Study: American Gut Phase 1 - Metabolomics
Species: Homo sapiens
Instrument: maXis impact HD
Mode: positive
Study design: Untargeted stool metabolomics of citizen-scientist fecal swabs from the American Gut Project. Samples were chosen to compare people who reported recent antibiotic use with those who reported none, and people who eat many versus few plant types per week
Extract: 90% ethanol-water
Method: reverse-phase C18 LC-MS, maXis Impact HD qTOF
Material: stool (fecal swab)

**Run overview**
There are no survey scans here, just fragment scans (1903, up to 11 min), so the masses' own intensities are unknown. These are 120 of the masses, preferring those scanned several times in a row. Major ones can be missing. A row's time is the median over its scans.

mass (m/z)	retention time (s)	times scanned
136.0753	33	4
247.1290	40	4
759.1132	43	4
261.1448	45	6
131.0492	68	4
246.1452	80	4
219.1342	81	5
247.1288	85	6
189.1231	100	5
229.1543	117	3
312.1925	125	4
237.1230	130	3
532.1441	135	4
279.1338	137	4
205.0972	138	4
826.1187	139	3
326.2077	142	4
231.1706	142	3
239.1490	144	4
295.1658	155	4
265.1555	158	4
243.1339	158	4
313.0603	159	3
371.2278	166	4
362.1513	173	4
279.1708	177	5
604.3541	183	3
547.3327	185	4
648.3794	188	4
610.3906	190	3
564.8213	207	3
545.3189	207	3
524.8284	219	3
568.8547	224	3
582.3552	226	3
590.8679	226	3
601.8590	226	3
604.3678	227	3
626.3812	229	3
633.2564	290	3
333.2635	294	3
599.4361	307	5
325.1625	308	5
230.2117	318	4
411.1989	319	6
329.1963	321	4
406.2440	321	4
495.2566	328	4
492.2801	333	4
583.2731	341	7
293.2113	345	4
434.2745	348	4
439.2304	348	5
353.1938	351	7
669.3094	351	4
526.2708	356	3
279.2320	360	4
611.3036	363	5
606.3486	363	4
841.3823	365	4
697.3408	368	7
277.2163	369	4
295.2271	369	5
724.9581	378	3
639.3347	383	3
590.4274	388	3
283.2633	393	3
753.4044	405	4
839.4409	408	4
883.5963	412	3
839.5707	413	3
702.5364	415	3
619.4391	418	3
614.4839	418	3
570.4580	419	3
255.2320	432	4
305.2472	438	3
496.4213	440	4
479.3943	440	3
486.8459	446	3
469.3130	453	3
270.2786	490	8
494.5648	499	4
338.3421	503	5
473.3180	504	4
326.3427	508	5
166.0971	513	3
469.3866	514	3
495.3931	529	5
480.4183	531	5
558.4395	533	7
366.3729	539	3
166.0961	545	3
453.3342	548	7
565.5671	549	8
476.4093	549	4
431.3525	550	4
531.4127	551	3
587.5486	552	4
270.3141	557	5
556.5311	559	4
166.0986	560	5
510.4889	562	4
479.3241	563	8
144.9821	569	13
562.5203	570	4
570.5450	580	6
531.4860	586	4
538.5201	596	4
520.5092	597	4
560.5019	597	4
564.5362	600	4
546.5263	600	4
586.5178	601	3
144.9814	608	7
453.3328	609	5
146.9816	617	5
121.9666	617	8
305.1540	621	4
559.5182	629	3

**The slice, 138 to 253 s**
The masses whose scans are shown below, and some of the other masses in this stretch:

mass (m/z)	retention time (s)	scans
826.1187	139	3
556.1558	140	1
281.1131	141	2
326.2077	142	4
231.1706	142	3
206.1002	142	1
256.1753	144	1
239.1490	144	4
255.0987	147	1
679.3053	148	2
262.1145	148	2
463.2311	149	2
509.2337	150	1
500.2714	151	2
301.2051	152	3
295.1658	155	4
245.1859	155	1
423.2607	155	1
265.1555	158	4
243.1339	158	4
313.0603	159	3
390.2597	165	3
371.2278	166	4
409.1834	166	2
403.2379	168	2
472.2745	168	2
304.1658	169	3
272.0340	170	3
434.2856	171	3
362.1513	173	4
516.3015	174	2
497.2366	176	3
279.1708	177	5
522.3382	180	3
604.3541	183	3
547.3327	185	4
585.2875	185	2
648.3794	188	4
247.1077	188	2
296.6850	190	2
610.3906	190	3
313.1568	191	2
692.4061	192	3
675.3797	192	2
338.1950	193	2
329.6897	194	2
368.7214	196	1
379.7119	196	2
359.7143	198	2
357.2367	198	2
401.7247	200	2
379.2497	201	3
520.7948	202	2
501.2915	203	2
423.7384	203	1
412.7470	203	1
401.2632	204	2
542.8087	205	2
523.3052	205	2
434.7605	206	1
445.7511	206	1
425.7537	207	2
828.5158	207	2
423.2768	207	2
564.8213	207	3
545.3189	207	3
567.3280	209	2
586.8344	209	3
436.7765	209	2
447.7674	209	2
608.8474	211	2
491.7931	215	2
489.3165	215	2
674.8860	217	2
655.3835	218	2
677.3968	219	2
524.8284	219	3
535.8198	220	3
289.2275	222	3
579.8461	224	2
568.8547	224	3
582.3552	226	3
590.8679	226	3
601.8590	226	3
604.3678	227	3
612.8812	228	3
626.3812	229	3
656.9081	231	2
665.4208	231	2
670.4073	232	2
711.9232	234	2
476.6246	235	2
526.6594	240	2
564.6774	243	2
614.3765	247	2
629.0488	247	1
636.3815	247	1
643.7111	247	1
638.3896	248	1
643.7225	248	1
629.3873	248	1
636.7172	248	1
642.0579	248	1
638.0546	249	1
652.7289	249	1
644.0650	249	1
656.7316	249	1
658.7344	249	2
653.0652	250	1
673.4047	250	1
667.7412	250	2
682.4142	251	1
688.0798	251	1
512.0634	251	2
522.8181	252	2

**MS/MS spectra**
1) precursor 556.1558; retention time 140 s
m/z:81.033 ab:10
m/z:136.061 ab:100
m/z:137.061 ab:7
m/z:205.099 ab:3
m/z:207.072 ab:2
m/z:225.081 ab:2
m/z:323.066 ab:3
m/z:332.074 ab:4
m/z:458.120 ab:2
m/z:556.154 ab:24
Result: C20H27N7O10P+; most likely C20H26N7O10P as [M+H]+. No structure assigned. Confidence 0.91.
Fragment ions: m/z 81.033 C5H5O+; m/z 136.061 C5H6N5+; m/z 556.154 C20H27N7O10P+ precursor

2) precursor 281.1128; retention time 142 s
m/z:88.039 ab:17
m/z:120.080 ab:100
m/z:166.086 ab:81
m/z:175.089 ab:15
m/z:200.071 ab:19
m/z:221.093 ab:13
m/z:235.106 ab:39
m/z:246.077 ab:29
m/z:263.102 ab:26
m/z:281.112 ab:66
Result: [M+H]+ of C13H16N2O5. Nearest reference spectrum Asp-Phe, NC(CC(=O)O)C(=O)NC(Cc1ccccc1)C(=O)O; the fit is partial, so an isomer is as likely.
Fragment ions: m/z 88.039 C3H6NO2+; m/z 120.080 C8H10N+; m/z 166.086 C9H12NO2+; m/z 200.071 C12H10NO2+; m/z 235.106 C12H15N2O3+; m/z 246.077 C13H12NO4+; m/z 263.102 C13H15N2O4+; m/z 281.112 C13H17N2O5+ precursor

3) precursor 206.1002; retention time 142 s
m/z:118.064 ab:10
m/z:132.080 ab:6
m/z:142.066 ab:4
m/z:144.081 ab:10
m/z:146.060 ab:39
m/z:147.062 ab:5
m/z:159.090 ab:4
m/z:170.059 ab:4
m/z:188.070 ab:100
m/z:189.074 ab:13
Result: [M+H]+ of C11H12N2O2, probably Tryptophan, NC(Cc1c[nH]c2ccccc12)C(=O)O. Confidence 0.79. Class: Indoles and derivatives. What was isolated is the M+1 isotope of that ion.

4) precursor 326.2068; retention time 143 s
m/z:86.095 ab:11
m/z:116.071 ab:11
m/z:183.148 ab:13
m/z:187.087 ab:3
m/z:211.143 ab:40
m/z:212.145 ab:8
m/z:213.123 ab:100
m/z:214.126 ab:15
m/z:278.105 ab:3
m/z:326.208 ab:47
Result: C16H28N3O4+; most likely C16H27N3O4 as [M+H]+. No structure assigned. Confidence 0.97.
Ranked candidates for C16H27N3O4 [M+H]+: Ile-Pro-Pro, CCC(C)C(N)C(=O)N1CCCC1C(=O)N1CCCC1C(=O)O (0.47); Leu-Pro-Pro, CC(C)CC(N)C(=O)N1CCCC1C(=O)N1CCCC1C(=O)O (0.32); other (0.21)
Fragment ions: m/z 116.071 C5H10NO2+; m/z 183.148 C10H19N2O+; m/z 211.143 C11H19N2O2+; m/z 213.123 C10H17N2O3+; m/z 326.208 C16H28N3O4+ precursor

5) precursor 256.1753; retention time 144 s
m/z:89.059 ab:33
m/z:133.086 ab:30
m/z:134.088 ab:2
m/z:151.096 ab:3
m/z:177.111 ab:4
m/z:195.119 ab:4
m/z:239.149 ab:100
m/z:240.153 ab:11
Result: [M+NH4]+ of C10H22O6; probably pentaethylene glycol, OCCOCCOCCOCCOCCO or a near isomer. Confidence 0.74.
Ranked candidates for C10H22O6 [M+NH4]+: pentaethylene glycol, OCCOCCOCCOCCOCCO (0.45); other (0.55)
Fragment ions: m/z 89.059 C4H9O2+; m/z 239.149 C10H23O6+

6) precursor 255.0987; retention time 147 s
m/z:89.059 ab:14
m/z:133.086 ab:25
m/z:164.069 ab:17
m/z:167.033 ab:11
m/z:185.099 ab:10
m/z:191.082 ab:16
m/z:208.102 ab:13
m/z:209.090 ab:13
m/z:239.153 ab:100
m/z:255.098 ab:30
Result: Ion formula probably C11H15N2O5+. This scan alone may not settle the call.

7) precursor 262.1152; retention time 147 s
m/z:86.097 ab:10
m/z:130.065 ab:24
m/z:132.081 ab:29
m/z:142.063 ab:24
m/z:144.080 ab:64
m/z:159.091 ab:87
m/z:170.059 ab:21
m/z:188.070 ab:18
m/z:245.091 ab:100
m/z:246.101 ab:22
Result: Fragments with one fitting formula: 132.081 C9H10N+, 86.097 C5H12N+. Formula candidates: C11H17N3NaO3+, score 0.36. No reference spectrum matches.

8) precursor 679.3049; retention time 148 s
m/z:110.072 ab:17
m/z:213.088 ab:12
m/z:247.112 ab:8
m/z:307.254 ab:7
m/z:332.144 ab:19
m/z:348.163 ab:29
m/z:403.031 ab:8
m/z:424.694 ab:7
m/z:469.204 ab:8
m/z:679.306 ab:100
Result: Ion formula probably C27H51O19+. This scan alone may not settle the call.

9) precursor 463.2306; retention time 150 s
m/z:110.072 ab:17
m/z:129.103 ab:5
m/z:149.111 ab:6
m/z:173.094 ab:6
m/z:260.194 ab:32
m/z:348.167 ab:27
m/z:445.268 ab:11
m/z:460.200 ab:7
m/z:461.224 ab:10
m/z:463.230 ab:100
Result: Fragments with one fitting formula: 129.103 C6H13N2O+. No formula scored well. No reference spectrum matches.

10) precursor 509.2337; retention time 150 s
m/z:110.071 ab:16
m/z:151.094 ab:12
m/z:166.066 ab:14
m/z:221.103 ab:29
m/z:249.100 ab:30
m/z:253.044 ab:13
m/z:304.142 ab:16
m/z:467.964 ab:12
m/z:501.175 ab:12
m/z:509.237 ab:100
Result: Fragments with one fitting formula: 110.071 C5H8N3+. No formula scored well. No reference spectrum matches.

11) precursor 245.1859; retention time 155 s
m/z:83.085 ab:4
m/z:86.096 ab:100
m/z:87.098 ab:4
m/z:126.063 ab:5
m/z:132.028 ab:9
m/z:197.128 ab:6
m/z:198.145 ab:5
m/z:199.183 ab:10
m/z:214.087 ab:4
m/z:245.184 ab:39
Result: C12H25N2O3+; most likely C12H24N2O3 as [M+H]+. No structure assigned. Confidence 0.96.
Ranked candidates for C12H24N2O3 [M+H]+: Leucylleucine, CC(C)CC(N)C(=O)NC(CC(C)C)C(=O)O (0.11); H-Leu-Ile-OH, CCC(C)C(NC(=O)C(N)CC(C)C)C(=O)O (0.07); H-Ile-Leu-OH, CCC(C)C(N)C(=O)NC(CC(C)C)C(=O)O (0.04); other (0.78)
Fragment ions: m/z 83.085 C6H11+; m/z 86.096 C5H12N+; m/z 197.128 C10H17N2O2+; m/z 245.184 C12H25N2O3+ precursor

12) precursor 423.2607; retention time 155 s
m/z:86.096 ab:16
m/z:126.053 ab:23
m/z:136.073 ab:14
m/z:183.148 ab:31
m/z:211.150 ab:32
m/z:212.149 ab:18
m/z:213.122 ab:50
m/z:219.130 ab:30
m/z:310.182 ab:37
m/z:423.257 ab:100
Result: Fragments with one fitting formula: 86.096 C5H12N+. No formula scored well. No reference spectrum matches.

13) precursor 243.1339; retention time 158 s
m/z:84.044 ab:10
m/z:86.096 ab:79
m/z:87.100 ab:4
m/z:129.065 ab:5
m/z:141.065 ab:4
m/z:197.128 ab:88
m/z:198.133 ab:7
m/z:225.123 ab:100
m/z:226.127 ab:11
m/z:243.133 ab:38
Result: C11H19N2O4+; most likely C11H18N2O4 as [M+H]+. No structure assigned. Confidence 0.81.
Ranked candidates for C11H18N2O4 [M+H]+: 3-(5-butan-2-yl-3,6-dioxopiperazin-2-yl)propanoic acid, CCC(C)C1NC(=O)C(CCC(=O)O)NC1=O (0.07); PyroglutamylIsoleucine, CCC(C)C(NC(=O)C1CCC(=O)N1)C(=O)O (0.06); Pyroglutamylleucine, CC(C)CC(NC(=O)C1CCC(=O)N1)C(=O)O (0.05); other (0.82)
Fragment ions: m/z 84.044 C4H6NO+; m/z 86.096 C5H12N+; m/z 129.065 C5H9N2O2+; m/z 197.128 C10H17N2O2+; m/z 225.123 C11H17N2O3+; m/z 243.133 C11H19N2O4+ precursor

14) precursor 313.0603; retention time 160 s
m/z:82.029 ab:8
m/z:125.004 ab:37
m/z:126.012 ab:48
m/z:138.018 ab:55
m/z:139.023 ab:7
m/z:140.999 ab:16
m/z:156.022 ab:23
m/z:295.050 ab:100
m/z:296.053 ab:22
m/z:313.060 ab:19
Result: Mass differences fit H2O to 295.050. Formula candidates: C16H10FN2O4+, score 0.71; C11H13N4O5S+, score 0.29. Top candidate: [M+H]+ of C16H9FN2O4. Under C16H10FN2O4+: fragment formulas: 295.050 C16H8FN2O3+, 138.018 C6H4NO3+. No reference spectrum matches.

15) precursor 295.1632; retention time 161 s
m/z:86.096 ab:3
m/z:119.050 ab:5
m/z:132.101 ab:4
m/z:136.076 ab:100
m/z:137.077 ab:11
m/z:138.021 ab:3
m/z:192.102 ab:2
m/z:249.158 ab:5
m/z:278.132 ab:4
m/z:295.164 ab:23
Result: Composition C15H23N2O4+; not identified further. Confidence 1.00. Class: Carboxylic acids and derivatives.
Fragment ions: m/z 119.050 C8H7O+; m/z 132.101 C6H14NO2+; m/z 136.076 C8H10NO+; m/z 295.164 C15H23N2O4+ precursor

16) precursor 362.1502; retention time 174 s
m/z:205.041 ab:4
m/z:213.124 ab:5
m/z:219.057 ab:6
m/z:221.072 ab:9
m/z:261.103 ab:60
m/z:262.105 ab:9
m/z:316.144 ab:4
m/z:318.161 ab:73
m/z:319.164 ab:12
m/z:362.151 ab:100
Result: Formula C18H20FN3O4, ion [M+H]+. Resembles Levofloxacin (CN1CCN(c2c(F)cc3c(=O)c(C(=O)O)cn4c3c2OCC4C)CC1) but not peak for peak; possibly an isomer.
Fragment ions: m/z 205.041 C10H6FN2O2+; m/z 219.057 C11H8FN2O2+; m/z 221.072 C11H10FN2O2+; m/z 316.144 C17H19FN3O2+; m/z 318.161 C17H21FN3O2+; m/z 362.151 C18H21FN3O4+ precursor

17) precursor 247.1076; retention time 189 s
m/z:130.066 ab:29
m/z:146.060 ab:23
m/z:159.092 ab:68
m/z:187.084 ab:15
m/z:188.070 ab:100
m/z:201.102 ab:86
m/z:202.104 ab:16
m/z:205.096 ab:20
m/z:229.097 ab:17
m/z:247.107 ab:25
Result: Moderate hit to N-Acetyltryptophan, CC(=O)NC(Cc1c[nH]c2ccccc12)C(=O)O; C13H14N2O3 as [M+H]+. The formula is firmer than the structure.
Fragment ions: m/z 146.060 C9H8NO+; m/z 159.092 C10H11N2+; m/z 188.070 C11H10NO2+; m/z 201.102 C12H13N2O+; m/z 205.096 C11H13N2O2+; m/z 229.097 C13H13N2O2+; m/z 247.107 C13H15N2O3+ precursor

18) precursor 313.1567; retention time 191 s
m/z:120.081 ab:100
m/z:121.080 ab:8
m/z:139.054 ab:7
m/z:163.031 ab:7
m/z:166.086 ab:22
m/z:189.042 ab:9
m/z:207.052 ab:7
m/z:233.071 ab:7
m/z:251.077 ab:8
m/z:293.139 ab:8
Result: Tentatively Phe-Phe, NC(Cc1ccccc1)C(=O)NC(Cc1ccccc1)C(=O)O or a related isomer (C18H20N2O3, [M+H]+). This scan alone may not settle the call. Confidence 0.52.
Fragment ions: m/z 120.081 C8H10N+; m/z 139.054 C11H7+; m/z 166.086 C9H12NO2+; m/z 233.071 C15H9N2O+

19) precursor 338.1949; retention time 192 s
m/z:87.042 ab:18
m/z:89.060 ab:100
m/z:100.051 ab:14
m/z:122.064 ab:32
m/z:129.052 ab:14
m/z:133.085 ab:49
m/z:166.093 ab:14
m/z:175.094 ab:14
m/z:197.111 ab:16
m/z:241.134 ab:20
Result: Fragments with one fitting formula: 89.060 C4H9O2+. No formula scored well. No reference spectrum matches.

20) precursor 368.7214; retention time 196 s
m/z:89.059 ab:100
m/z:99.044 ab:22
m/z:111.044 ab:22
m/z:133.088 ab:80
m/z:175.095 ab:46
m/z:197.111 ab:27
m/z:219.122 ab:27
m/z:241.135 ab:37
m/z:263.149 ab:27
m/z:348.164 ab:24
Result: Fragments with one fitting formula: 89.059 C4H9O2+. No formula scored well. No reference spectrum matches.

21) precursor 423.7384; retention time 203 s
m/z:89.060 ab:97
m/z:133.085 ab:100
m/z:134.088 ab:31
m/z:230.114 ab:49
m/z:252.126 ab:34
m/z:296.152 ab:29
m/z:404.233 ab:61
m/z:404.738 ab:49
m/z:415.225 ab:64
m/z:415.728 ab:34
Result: Fragments with one fitting formula: 89.060 C4H9O2+. No formula scored well. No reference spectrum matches.

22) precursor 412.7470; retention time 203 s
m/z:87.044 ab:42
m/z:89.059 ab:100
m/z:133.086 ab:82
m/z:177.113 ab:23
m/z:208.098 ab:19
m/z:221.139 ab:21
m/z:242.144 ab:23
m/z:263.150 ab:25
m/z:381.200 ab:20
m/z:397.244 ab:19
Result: Fragments with one fitting formula: 89.059 C4H9O2+, 87.044 C4H7O2+. No formula scored well. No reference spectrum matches.

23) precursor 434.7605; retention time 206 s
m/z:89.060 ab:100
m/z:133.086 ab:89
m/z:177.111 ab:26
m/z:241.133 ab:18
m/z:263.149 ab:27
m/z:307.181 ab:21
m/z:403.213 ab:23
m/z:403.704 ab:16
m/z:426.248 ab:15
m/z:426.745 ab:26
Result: Fragments with one fitting formula: 89.060 C4H9O2+. No formula scored well. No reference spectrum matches.

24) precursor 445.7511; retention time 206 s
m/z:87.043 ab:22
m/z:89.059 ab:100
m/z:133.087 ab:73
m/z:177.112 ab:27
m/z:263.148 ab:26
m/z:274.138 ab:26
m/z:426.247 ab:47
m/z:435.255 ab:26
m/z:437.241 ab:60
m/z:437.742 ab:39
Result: Fragments with one fitting formula: 89.059 C4H9O2+. No formula scored well. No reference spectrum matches.

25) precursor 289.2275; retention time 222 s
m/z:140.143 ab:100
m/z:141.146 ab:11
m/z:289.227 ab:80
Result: [M+H]+ of C18H28N2O, probably Bupivacaine, CCCCN1CCCCC1C(=O)Nc1c(C)cccc1C. Confidence 0.83.
Ranked candidates for C18H28N2O [M+H]+: Bupivacaine, CCCCN1CCCCC1C(=O)Nc1c(C)cccc1C (0.83); other (0.17)
Fragment ions: m/z 140.143 C9H18N+ (*C1CCCCN1CCCC); m/z 289.227 C18H29N2O+ precursor

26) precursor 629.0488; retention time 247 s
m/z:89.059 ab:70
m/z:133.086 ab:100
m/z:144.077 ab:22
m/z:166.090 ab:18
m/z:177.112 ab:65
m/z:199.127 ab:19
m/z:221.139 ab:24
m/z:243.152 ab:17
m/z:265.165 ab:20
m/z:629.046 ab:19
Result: Fragments with one fitting formula: 89.059 C4H9O2+. No formula scored well. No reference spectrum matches.

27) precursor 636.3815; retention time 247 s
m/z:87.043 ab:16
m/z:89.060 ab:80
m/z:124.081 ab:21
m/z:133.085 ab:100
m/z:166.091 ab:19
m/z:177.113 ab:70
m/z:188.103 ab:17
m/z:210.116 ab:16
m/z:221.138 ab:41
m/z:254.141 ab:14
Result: Fragments with one fitting formula: 89.060 C4H9O2+, 87.043 C4H7O2+. No formula scored well. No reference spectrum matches.

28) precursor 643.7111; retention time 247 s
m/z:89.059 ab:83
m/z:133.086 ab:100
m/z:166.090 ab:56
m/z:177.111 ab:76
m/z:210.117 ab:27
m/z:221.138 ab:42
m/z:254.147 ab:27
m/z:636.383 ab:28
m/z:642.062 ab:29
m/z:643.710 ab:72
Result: Fragments with one fitting formula: 89.059 C4H9O2+. No formula scored well. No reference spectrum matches.

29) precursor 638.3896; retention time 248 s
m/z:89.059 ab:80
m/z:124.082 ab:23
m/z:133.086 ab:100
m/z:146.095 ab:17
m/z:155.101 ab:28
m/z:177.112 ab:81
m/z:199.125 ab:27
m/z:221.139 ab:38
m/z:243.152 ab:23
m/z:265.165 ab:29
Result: Fragments with one fitting formula: 89.059 C4H9O2+. No formula scored well. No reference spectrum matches.

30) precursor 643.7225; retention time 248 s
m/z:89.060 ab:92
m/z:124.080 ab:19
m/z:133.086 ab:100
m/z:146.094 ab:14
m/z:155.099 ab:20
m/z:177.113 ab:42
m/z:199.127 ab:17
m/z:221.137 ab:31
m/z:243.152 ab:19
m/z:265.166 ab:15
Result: Fragments with one fitting formula: 89.060 C4H9O2+. No formula scored well. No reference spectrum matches.

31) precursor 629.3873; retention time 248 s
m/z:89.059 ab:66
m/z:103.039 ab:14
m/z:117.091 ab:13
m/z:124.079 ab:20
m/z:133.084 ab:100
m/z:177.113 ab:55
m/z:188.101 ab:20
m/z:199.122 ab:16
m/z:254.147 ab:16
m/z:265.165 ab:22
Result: Fragments with one fitting formula: 103.039 C4H7O3+, 89.059 C4H9O2+. No formula scored well. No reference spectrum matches.

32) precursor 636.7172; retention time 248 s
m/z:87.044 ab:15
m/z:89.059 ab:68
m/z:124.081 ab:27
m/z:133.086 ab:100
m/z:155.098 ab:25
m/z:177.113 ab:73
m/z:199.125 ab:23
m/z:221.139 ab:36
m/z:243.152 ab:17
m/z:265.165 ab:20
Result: Fragments with one fitting formula: 89.059 C4H9O2+, 87.044 C4H7O2+. No formula scored well. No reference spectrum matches.

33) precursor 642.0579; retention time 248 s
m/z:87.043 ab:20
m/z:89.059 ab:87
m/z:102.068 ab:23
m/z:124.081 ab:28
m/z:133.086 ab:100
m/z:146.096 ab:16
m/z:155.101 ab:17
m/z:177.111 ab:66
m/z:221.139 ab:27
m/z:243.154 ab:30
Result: Fragments with one fitting formula: 146.096 C10H12N+, 89.059 C4H9O2+, 87.043 C4H7O2+. No formula scored well. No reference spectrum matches.

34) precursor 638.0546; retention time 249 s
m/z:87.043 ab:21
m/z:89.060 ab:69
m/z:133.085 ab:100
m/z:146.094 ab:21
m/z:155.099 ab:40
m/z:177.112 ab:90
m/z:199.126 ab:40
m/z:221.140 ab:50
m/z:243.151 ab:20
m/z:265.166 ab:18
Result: Fragments with one fitting formula: 89.060 C4H9O2+, 87.043 C4H7O2+. No formula scored well. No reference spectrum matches.

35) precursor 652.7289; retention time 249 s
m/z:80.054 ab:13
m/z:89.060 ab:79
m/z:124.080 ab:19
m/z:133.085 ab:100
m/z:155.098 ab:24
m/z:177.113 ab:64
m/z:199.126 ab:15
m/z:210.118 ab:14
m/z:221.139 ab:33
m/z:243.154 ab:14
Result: Fragments with one fitting formula: 89.060 C4H9O2+. No formula scored well. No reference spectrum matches.

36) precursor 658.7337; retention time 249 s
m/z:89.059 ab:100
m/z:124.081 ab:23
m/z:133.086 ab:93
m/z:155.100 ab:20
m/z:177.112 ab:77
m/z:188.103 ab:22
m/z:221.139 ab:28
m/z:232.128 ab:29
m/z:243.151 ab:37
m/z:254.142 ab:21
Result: Fragments with one fitting formula: 89.059 C4H9O2+. No formula scored well. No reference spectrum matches.

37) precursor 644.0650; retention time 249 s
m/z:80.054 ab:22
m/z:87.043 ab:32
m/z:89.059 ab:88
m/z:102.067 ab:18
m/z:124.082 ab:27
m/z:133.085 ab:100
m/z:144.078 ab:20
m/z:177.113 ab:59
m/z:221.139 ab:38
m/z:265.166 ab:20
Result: Fragments with one fitting formula: 89.059 C4H9O2+, 87.043 C4H7O2+. No formula scored well. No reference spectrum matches.

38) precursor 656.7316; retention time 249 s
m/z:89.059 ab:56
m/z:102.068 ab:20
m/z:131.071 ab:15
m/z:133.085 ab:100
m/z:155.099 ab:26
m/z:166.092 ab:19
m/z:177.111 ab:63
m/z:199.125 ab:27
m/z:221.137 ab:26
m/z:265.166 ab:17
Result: Fragments with one fitting formula: 131.071 C6H11O3+, 89.059 C4H9O2+. No formula scored well. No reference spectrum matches.

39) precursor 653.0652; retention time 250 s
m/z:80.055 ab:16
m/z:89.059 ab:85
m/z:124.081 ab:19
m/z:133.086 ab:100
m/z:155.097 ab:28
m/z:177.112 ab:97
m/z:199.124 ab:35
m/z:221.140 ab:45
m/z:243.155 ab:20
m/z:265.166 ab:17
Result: Fragments with one fitting formula: 89.059 C4H9O2+. No formula scored well. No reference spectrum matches.

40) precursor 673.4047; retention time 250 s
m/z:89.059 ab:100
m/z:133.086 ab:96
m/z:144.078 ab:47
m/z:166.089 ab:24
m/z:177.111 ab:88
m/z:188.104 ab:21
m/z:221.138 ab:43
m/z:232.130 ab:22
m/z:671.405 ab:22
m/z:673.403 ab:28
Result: C31H61O15+; most likely C31H60O15 as [M+H]+. No structure assigned. This scan alone may not settle the call. Confidence 0.78.
Ranked candidates for C31H60O15 [M+H]+: O=C(O)CCCCCCCC(=O)OCCOCCOCCOCCOCCOCCOCCOCCOCCOCCOCCO (in silico) (0.16); other (0.84)
Fragment ions: m/z 89.059 C4H9O2+; m/z 673.403 C31H61O15+ precursor

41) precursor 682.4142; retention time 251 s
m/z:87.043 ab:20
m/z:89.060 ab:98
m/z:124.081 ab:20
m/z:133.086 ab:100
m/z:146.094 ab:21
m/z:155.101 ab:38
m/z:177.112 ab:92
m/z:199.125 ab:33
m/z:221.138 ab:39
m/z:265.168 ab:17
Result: Fragments with one fitting formula: 89.060 C4H9O2+, 87.043 C4H7O2+. No formula scored well. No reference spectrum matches.

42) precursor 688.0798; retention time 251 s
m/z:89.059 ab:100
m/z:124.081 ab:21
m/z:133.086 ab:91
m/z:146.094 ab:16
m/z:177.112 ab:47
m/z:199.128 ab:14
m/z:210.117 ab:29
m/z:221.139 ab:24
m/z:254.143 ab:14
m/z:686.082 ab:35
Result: Fragments with one fitting formula: 89.059 C4H9O2+. No formula scored well. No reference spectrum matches.

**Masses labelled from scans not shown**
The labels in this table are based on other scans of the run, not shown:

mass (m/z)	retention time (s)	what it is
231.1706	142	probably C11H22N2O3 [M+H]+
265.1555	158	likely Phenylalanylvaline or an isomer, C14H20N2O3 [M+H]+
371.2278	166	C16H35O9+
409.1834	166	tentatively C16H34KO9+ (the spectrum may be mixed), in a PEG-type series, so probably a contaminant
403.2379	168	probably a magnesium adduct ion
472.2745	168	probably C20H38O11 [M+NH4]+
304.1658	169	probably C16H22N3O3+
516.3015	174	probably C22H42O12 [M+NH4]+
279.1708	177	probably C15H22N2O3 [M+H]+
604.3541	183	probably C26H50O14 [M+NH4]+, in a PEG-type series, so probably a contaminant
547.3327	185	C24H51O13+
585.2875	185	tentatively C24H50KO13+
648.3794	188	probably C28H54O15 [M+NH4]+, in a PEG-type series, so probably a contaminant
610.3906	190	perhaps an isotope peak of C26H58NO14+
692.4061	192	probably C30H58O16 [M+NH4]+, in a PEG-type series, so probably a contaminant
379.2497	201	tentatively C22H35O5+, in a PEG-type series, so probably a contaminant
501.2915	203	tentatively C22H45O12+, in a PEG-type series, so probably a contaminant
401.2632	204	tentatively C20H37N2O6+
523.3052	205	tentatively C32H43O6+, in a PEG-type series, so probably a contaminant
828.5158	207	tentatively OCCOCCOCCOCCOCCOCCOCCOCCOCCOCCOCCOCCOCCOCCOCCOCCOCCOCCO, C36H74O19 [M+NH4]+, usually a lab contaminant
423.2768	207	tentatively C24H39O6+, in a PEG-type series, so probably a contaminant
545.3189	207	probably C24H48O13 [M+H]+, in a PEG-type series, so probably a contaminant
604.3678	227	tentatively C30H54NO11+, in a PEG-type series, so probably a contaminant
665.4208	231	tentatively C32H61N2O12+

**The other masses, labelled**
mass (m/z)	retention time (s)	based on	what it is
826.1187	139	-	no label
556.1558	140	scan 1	probably C20H26N7O10P [M+H]+
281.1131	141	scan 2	tentatively Asp-Phe or an isomer, C13H16N2O5 [M+H]+
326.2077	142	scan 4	probably C16H27N3O4 [M+H]+
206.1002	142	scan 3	perhaps an isotope peak of C11H13N2O2+
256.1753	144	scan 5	likely pentaethylene glycol or an isomer, C10H22O6 [M+NH4]+, usually a lab contaminant
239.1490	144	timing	probably [M+H]+ of the molecule that gives 256.1753 (likely pentaethylene glycol or an isomer), usually a lab contaminant
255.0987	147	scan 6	tentatively C11H15N2O5+
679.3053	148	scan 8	tentatively C27H51O19+
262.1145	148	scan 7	no label
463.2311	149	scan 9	no label
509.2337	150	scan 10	no label
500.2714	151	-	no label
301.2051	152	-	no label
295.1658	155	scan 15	C15H23N2O4+
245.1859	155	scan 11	probably C12H24N2O3 [M+H]+
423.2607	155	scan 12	no label
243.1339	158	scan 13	probably C11H18N2O4 [M+H]+
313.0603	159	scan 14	no label
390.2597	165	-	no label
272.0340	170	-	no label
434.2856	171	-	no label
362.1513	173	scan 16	tentatively Levofloxacin or an isomer, C18H20FN3O4 [M+H]+
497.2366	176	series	likely a PEG-type polymer or detergent, in a series with steps of C2H4O
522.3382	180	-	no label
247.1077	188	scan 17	tentatively N-Acetyltryptophan or an isomer, C13H14N2O3 [M+H]+
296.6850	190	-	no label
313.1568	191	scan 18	tentatively Phe-Phe or an isomer, C18H20N2O3 [M+H]+
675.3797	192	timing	probably [M+H]+ of the molecule that gives 692.4061 (C30H58O16), in a PEG-type series, so probably a contaminant
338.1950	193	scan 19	no label
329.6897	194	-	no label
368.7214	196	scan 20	no label
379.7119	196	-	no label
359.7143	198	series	likely a PEG-type polymer or detergent, in a series with steps of C2H4O
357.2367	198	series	likely a PEG-type polymer or detergent, in a series with steps of C2H4O
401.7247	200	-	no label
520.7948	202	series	likely a PEG-type polymer or detergent, in a series with steps of C2H4O
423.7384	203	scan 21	no label
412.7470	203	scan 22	no label
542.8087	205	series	likely a PEG-type polymer or detergent, in a series with steps of C2H4O
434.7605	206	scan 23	no label
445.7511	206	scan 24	no label
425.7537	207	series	likely a PEG-type polymer or detergent, in a series with steps of C2H4O
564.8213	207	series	likely a PEG-type polymer or detergent, in a series with steps of C2H4O
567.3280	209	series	likely a PEG-type polymer or detergent, in a series with steps of C2H4O
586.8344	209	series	likely a PEG-type polymer or detergent, in a series with steps of C2H4O
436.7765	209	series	likely a PEG-type polymer or detergent, in a series with steps of C2H4O
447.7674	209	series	likely a PEG-type polymer or detergent, in a series with steps of C2H4O
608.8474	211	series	likely a PEG-type polymer or detergent, in a series with steps of C2H4O
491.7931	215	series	likely a PEG-type polymer or detergent, in a series with steps of C2H4O
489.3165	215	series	likely a PEG-type polymer or detergent, in a series with steps of C2H4O
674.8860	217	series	likely a PEG-type polymer or detergent, in a series with steps of C2H4O
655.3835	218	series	likely a PEG-type polymer or detergent, in a series with steps of C2H4O
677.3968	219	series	likely a PEG-type polymer or detergent, in a series with steps of C2H4O
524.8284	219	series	likely a PEG-type polymer or detergent, in a series with steps of C2H4O
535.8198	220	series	likely a PEG-type polymer or detergent, in a series with steps of C2H4O
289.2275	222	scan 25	likely Bupivacaine, C18H28N2O [M+H]+
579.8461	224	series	likely a PEG-type polymer or detergent, in a series with steps of C2H4O
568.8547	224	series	likely a PEG-type polymer or detergent, in a series with steps of C2H4O
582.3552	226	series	likely a PEG-type polymer or detergent, in a series with steps of C2H4O
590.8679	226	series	likely a PEG-type polymer or detergent, in a series with steps of C2H4O
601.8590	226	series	likely a PEG-type polymer or detergent, in a series with steps of C2H4O
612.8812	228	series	likely a PEG-type polymer or detergent, in a series with steps of C2H4O
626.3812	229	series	likely a PEG-type polymer or detergent, in a series with steps of C2H4O
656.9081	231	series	likely a PEG-type polymer or detergent, in a series with steps of C2H4O
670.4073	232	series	likely a PEG-type polymer or detergent, in a series with steps of C2H4O
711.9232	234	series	likely a PEG-type polymer or detergent, in a series with steps of C2H4O
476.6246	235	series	likely a PEG-type polymer or detergent, in a series with steps of C2H4O
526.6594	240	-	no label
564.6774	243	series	likely a PEG-type polymer or detergent, in a series with steps of C2H4O
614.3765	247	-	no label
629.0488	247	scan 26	no label
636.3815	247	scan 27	no label
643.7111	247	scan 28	no label
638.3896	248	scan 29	no label
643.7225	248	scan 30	no label
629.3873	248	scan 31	no label
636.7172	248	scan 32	no label
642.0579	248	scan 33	no label
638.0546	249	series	likely a PEG-type polymer or detergent, in a series with steps of C2H4O
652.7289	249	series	likely a PEG-type polymer or detergent, in a series with steps of C2H4O
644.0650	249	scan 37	no label
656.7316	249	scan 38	no label
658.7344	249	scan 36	no label
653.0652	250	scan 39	no label
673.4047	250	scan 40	probably C31H60O15 [M+H]+
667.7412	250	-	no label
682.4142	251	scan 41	no label
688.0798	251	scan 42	no label
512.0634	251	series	likely a PEG-type polymer or detergent, in a series with steps of C2H4O
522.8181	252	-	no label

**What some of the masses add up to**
- At 144 s, 2 masses probably come from one molecule, likely pentaethylene glycol or an isomer (C10H22O6), usually a lab contaminant: 256.1753 [M+NH4]+ and 239.1490 [M+H]+.
- At 192 s, 2 masses probably come from one molecule, C30H58O16, in a PEG-type series, so probably a contaminant: 692.4061 [M+NH4]+ and 675.3797 [M+H]+.